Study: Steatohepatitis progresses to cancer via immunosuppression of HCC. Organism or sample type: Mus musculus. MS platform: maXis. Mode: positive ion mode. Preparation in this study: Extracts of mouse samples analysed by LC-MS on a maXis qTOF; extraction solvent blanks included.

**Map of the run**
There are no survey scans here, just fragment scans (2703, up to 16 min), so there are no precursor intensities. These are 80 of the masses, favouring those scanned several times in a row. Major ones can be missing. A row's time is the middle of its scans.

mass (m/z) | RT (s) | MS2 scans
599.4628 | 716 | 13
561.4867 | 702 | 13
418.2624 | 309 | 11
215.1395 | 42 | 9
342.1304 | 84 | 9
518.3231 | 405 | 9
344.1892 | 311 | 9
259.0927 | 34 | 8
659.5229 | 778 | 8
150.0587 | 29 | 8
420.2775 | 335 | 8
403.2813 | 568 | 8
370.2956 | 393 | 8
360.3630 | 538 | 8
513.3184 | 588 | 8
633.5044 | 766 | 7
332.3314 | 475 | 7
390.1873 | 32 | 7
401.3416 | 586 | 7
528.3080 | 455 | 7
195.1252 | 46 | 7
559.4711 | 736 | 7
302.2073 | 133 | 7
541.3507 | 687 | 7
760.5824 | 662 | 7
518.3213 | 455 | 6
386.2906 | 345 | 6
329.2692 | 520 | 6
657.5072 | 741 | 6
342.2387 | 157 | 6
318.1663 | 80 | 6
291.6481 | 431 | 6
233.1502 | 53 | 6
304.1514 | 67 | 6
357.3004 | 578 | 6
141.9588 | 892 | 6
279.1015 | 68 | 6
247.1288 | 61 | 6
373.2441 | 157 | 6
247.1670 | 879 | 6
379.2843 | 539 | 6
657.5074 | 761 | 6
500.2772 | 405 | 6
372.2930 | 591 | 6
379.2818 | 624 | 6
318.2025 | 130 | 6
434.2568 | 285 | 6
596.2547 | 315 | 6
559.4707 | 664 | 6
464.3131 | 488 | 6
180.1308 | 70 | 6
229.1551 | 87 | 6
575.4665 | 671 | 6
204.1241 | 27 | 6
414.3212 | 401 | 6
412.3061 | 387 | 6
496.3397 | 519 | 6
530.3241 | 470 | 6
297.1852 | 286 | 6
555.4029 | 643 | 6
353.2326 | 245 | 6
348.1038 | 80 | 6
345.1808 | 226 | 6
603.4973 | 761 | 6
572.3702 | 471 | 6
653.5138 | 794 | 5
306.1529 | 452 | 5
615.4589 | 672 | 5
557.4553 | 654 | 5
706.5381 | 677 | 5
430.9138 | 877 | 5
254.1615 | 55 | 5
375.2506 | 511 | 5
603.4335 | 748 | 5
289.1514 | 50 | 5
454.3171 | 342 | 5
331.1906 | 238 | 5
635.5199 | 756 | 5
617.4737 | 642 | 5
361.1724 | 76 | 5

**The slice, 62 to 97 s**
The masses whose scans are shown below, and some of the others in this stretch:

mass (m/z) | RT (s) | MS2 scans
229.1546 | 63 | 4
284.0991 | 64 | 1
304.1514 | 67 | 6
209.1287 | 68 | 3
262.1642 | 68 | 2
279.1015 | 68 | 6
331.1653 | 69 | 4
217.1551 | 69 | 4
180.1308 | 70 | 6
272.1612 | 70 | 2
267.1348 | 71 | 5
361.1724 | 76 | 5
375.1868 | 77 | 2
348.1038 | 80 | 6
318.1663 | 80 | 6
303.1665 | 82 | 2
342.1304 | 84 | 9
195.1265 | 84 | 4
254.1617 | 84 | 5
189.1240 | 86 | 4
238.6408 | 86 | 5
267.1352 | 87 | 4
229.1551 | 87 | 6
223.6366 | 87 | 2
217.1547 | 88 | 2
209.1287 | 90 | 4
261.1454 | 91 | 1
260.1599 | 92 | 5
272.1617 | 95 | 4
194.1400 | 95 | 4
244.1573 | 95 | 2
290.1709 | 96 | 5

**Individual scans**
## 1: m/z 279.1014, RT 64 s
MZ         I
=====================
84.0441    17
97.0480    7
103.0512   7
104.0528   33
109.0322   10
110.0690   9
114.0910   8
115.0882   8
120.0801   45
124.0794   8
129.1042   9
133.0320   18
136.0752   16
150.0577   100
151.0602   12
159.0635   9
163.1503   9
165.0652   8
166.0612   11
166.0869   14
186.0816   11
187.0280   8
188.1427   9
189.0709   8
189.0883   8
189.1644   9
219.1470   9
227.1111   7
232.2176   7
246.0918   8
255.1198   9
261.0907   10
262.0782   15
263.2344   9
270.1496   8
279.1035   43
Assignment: [M+H]+ of C10H18N2O5S; a weak lead is gamma-Glutamylmethionine, CSCCC(NC(=O)CCC(N)C(=O)O)C(=O)O or something close to it. Confidence 0.56. Class: Carboxylic acids and derivatives.
Structure candidates for C10H18N2O5S [M+H]+, most likely first:
  gamma-Glutamylmethionine, CSCCC(NC(=O)CCC(N)C(=O)O)C(=O)O, p=43%
  none of these, p=57%
Annotated peaks:
  279.1035 precursor
  261.0907 C10H17N2O4S+
  189.0883 C7H13N2O4+
  189.0709 C7H13N2O2S+
  166.0869 C9H12NO2+
  165.0652 C8H9N2O2+
  159.0635 C7H11O4+
  150.0577 C5H12NO2S+
  136.0752 C8H10NO+
  133.0320 C5H9O2S+
  120.0801 C8H10N+
  114.0910 C6H12NO+
  109.0322 C3H9O2S+
  104.0528 C4H10NS+
  103.0512 C3H7N2O2+
  84.0441 C4H6NO+

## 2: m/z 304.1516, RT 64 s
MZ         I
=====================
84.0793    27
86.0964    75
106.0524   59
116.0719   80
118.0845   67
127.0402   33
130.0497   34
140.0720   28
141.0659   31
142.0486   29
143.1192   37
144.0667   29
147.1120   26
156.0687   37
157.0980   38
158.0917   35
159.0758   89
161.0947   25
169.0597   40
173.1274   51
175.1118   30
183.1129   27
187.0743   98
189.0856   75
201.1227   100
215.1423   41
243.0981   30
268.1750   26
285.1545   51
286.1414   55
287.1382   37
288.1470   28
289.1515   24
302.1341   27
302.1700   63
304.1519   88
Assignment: Best ion formula, uncertain: C12H22N3O6+. This scan alone may not settle the call. Confidence 0.72.
Structure candidates for C12H21N3O6 [M+H]+, most likely first:
  Asp-Ala-Val, CC(NC(=O)C(N)CC(=O)O)C(=O)NC(C(=O)O)C(C)C, p=7%
  Glu-Gly-Val, CC(C)C(NC(=O)CNC(=O)C(N)CCC(=O)O)C(=O)O, p=5%
  Ala-Asp-Val, CC(N)C(=O)NC(CC(=O)O)C(=O)NC(C(=O)O)C(C)C, p=3%
  none of these, p=85%
Annotated peaks:
  304.1519 precursor
  286.1414 C12H20N3O5+
  243.0981 C10H15N2O5+
  201.1227 C9H17N2O3+
  189.0856 C7H13N2O4+
  183.1129 C9H15N2O2+
  173.1274 C8H17N2O2+
  169.0597 C7H9N2O3+
  159.0758 C6H11N2O3+
  158.0917 C6H12N3O2+
  157.0980 C7H13N2O2+
  147.1120 C6H15N2O2+
  144.0667 C6H10NO3+
  143.1192 C7H15N2O+
  142.0486 C6H8NO3+
  141.0659 C6H9N2O2+
  140.0720 C7H10NO2+
  130.0497 C5H8NO3+
  127.0402 C6H7O3+
  118.0845 C5H12NO2+
  116.0719 C5H10NO2+
  86.0964 C5H12N+
  84.0793 C5H10N+

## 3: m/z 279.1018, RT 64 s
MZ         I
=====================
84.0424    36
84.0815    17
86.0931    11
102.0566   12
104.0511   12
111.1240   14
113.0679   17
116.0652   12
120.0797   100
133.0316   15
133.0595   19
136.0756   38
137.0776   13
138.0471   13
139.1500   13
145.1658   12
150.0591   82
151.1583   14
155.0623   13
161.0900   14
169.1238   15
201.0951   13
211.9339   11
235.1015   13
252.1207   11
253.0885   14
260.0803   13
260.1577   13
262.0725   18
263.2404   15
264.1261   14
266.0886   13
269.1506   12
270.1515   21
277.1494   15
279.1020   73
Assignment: [M+H]+ of C10H18N2O5S; best candidate, uncertain: gamma-Glutamylmethionine, CSCCC(NC(=O)CCC(N)C(=O)O)C(=O)O. This scan alone may not settle the call. Confidence 0.59.
Structure candidates for C10H18N2O5S [M+H]+, most likely first:
  gamma-Glutamylmethionine, CSCCC(NC(=O)CCC(N)C(=O)O)C(=O)O, p=59%
  none of these, p=41%
Annotated peaks:
  279.1020 precursor
  262.0725 C10H16NO5S+
  155.0623 C7H11N2S+
  150.0591 C5H12NO2S+
  136.0756 C8H10NO+
  133.0595 C4H9N2O3+
  133.0316 C5H9O2S+
  120.0797 C8H10N+
  104.0511 C4H10NS+
  84.0815 C5H10N+

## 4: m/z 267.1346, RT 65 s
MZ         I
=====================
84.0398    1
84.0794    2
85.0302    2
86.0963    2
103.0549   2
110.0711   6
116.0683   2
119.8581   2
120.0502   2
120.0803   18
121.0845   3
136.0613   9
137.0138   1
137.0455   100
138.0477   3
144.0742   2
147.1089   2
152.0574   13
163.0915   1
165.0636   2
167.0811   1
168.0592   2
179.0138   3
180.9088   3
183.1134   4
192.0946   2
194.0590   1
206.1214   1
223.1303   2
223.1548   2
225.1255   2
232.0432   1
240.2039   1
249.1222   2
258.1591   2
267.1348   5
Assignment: Best ion formula, uncertain: C13H19N2O4+. This scan alone may not settle the call. Confidence 0.73.
Annotated peaks:
  267.1348 precursor
  136.0613 C4H10NO4+
  120.0803 C8H10N+

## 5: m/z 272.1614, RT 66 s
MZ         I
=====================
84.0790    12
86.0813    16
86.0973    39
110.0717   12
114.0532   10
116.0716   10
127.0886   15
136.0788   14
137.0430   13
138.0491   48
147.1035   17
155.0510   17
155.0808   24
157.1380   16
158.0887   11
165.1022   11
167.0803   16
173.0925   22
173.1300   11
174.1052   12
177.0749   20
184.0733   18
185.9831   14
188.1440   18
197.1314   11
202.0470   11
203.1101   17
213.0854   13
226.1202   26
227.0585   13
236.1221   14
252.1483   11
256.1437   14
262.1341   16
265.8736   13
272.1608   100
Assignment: Losses from the precursor: C2H6O to 226.1202. Small ions: 116.0716 C5H10NO2+, 86.0973 C5H12N+.

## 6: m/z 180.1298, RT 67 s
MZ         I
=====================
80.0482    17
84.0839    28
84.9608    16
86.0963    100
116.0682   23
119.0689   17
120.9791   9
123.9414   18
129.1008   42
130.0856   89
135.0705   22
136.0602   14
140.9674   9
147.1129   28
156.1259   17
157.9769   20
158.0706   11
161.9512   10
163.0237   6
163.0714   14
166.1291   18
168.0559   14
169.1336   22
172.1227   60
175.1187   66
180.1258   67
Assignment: Losses from the precursor: C2H7N to 135.0705.

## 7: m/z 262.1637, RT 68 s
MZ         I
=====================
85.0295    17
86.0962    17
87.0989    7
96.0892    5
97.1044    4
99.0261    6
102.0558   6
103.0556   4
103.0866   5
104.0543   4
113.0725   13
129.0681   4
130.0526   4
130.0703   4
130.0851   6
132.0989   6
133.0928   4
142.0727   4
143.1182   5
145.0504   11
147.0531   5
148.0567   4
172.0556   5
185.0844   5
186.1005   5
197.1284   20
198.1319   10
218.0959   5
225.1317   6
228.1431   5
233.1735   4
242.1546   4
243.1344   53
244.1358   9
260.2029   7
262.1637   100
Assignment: Best ion formula, uncertain: C12H24NO5+. This scan alone may not settle the call.

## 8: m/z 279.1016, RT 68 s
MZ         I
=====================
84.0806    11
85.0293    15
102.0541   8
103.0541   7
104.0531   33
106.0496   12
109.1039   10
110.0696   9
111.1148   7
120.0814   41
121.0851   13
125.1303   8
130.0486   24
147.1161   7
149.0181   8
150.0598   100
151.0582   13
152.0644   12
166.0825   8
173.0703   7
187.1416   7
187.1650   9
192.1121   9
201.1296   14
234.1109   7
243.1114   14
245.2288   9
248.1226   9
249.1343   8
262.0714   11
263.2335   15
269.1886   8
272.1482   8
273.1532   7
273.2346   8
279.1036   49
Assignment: [M+H]+ of C10H18N2O5S; probably gamma-Glutamylmethionine, CSCCC(NC(=O)CCC(N)C(=O)O)C(=O)O or a near isomer. Confidence 0.75. Class: Carboxylic acids and derivatives.
Structure candidates for C10H18N2O5S [M+H]+, most likely first:
  gamma-Glutamylmethionine, CSCCC(NC(=O)CCC(N)C(=O)O)C(=O)O, p=43%
  Gaburedin F, CSCCC(NC(=O)NCCCC(=O)O)C(=O)O, p=5%
  Glu-Met, CSCCC(NC(=O)C(N)CCC(=O)O)C(=O)O, p=4%
  none of these, p=48%
Annotated peaks:
  279.1036 precursor
  262.0714 C10H16NO5S+
  173.0703 C10H9N2O+
  151.0582 C9H11S+
  150.0598 C5H12NO2S+
  130.0486 C5H8NO3+
  120.0814 C8H10N+
  106.0496 C3H8NO3+
  104.0531 C4H10NS+
  103.0541 C8H7+
  102.0541 C4H8NO2+
  85.0293 C4H5O2+
  84.0806 C5H10N+

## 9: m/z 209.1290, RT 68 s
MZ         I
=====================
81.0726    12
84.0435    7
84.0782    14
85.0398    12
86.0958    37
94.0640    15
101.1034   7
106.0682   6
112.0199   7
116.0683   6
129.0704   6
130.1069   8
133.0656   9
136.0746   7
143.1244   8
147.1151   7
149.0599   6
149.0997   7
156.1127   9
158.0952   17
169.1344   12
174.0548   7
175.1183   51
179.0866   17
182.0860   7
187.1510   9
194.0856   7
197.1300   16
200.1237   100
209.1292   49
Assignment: Best ion formula, uncertain: C11H17N2O2+. This ion alone may not settle the call. Much of the strong signal is not assigned to this ion.

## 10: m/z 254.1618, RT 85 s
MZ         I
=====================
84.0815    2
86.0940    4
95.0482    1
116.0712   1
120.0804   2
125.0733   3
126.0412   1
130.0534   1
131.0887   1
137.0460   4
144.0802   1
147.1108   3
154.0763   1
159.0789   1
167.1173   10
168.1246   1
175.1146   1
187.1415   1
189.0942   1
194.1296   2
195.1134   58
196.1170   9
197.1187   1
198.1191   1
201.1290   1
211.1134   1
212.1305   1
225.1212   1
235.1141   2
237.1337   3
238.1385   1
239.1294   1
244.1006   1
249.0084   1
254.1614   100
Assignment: C11H20N5O2+; most likely C11H19N5O2 as [M+H]+. No structure assigned. Confidence 0.94. Class: Carboxylic acids and derivatives.
Structure candidates for C11H19N5O2 [M+H]+, most likely first:
  Verpacamide A, NC(N)=NCCCC1NC(=O)C2CCCN2C1=O, p=51%
  none of these, p=49%
Annotated peaks:
  254.1614 precursor
  237.1337 C11H17N4O2+
  195.1134 C10H15N2O2+
  167.1173 C9H15N2O+
  137.0460 C5H5N4O+
  120.0804 C8H10N+
  84.0815 C5H10N+

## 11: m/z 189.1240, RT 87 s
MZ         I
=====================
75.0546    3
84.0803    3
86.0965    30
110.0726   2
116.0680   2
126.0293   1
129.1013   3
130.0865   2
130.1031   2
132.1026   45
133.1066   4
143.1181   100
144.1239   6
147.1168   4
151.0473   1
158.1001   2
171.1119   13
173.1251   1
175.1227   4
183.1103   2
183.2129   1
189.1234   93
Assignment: C8H17N2O3+; most likely C8H16N2O3 as [M+H]+. No structure assigned. Confidence 0.99. Class: Carboxylic acids and derivatives.
Structure candidates for C8H16N2O3 [M+H]+, most likely first:
  Gly-Ile, CCC(C)C(NC(=O)CN)C(=O)O, p=17%
  none of these, p=83%
Annotated peaks:
  189.1234 precursor
  171.1119 C8H15N2O2+
  143.1181 C7H15N2O+
  132.1026 C6H14NO2+
  86.0965 C5H12N+

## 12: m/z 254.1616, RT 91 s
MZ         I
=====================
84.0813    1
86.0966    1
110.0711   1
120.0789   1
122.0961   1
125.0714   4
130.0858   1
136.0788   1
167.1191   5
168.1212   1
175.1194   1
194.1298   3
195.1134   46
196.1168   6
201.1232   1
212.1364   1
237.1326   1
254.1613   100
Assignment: C11H20N5O2+; most likely C11H19N5O2 as [M+H]+. No structure assigned. Confidence 0.96. Class: Carboxylic acids and derivatives.
Structure candidates for C11H19N5O2 [M+H]+, most likely first:
  Verpacamide A, NC(N)=NCCCC1NC(=O)C2CCCN2C1=O, p=59%
  none of these, p=41%
Annotated peaks:
  254.1613 precursor
  195.1134 C10H15N2O2+
  194.1298 C10H16N3O+
  167.1191 C9H15N2O+
  125.0714 C6H9N2O+

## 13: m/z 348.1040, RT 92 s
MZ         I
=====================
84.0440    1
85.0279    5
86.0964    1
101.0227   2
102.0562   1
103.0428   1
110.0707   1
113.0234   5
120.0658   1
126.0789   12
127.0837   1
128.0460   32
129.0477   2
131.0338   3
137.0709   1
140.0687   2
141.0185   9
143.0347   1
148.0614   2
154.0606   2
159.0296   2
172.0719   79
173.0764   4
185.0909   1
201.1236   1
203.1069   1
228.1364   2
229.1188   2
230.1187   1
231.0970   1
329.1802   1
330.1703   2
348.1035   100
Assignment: [M+H]+ of C12H17N3O9; probably Cc1ncc([N+](=O)[O-])n1CCOC1OC(C(=O)O)C(O)C(O)C1O or a near isomer. Confidence 0.76.
Annotated peaks:
  348.1035 precursor
  172.0719 C6H10N3O3+
  141.0185 C6H5O4+
  128.0460 C4H6N3O2+
  113.0234 C5H5O3+
  85.0279 C4H5O2+

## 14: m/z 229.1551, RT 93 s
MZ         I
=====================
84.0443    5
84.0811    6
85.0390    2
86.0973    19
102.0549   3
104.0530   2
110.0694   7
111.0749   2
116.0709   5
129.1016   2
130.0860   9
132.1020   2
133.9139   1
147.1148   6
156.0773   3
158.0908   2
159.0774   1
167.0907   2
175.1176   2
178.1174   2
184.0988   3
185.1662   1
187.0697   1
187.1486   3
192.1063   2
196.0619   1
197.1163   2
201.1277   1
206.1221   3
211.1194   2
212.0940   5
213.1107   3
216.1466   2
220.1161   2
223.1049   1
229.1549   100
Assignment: C11H21N2O3+; most likely C11H20N2O3 as [M+H]+. No structure assigned. This scan alone may not settle the call. Confidence 0.73.
Annotated peaks:
  229.1549 precursor
  185.1662 C10H21N2O+
  159.0774 C6H11N2O3+
  132.1020 C6H14NO2+
  130.0860 C6H12NO2+
  129.1016 C6H13N2O+
  116.0709 C5H10NO2+
  102.0549 C4H8NO2+
  86.0973 C5H12N+
  85.0390 C3H5N2O+
  84.0811 C5H10N+
  84.0443 C4H6NO+

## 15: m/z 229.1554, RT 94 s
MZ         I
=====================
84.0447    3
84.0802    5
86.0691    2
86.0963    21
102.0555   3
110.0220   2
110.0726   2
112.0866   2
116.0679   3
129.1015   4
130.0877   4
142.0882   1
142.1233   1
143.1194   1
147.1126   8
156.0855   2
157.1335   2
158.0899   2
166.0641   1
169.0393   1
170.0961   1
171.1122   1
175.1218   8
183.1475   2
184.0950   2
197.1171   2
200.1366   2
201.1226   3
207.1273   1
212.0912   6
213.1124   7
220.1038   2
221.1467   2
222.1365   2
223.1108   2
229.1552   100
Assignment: C11H21N2O3+; most likely C11H20N2O3 as [M+H]+. No structure assigned. This scan alone may not settle the call. Confidence 0.73.
Annotated peaks:
  229.1552 precursor
  201.1226 C9H17N2O3+
  184.0950 C9H14NO3+
  183.1475 C10H19N2O+
  175.1218 C11H15N2+
  171.1122 C8H15N2O2+
  157.1335 C8H17N2O+
  147.1126 C6H15N2O2+
  142.1233 C8H16NO+
  130.0877 C6H12NO2+
  129.1015 C6H13N2O+
  110.0220 C5H4NO2+
  102.0555 C4H8NO2+
  86.0963 C5H12N+
  84.0802 C5H10N+
  84.0447 C4H6NO+

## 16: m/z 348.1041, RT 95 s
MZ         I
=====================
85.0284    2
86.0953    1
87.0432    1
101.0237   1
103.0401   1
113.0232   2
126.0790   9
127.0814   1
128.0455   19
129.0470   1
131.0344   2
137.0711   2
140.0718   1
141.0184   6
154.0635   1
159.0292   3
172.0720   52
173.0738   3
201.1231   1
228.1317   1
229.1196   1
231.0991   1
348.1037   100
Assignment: [M+H]+ of C12H17N3O9; probably Cc1ncc([N+](=O)[O-])n1CCOC1OC(C(=O)O)C(O)C(O)C1O or a near isomer. Confidence 0.76. Class: Organooxygen compounds.
Annotated peaks:
  348.1037 precursor
  172.0720 C6H10N3O3+
  159.0292 C6H7O5+
  141.0184 C6H5O4+
  131.0344 C5H7O4+
  128.0455 C4H6N3O2+
  85.0284 C4H5O2+

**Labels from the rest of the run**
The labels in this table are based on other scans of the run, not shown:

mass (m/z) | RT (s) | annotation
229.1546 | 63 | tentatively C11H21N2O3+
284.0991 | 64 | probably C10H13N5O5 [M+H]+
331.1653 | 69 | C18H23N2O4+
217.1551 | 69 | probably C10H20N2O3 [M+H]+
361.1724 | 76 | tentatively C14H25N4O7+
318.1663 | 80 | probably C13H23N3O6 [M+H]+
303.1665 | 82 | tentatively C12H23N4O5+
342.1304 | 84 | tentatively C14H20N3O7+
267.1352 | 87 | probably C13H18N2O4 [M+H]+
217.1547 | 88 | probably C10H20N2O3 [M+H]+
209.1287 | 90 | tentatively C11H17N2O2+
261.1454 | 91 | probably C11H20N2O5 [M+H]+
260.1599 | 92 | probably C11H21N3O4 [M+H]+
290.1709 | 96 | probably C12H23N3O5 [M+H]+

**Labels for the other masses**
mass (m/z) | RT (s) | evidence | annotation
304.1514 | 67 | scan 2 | tentatively C12H22N3O6+
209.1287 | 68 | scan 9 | tentatively C11H17N2O2+ (the spectrum may be mixed)
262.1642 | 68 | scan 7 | tentatively C12H24NO5+
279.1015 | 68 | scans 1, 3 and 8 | likely gamma-Glutamylmethionine or an isomer, C10H18N2O5S [M+H]+
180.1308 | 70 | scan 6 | unknown
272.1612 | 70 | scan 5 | unknown
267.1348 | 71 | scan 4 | tentatively C13H19N2O4+
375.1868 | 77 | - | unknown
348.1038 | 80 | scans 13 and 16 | likely Cc1ncc([N+](=O)[O-])n1CCOC1OC(C(=O)O)C(O)C(O)C1O or an isomer, C12H17N3O9 [M+H]+
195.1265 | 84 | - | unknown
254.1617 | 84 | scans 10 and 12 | probably C11H19N5O2 [M+H]+
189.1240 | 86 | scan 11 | probably C8H16N2O3 [M+H]+
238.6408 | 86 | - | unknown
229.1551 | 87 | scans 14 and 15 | probably C11H20N2O3 [M+H]+
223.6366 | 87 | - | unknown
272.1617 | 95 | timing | probably [M+H-H2O]+ of the molecule that gives 290.1709 (C12H23N3O5)
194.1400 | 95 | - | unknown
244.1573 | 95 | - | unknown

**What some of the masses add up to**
- At 96 s, 2 masses probably come from one molecule, C12H23N3O5: 290.1709 [M+H]+ and 272.1617 [M+H-H2O]+.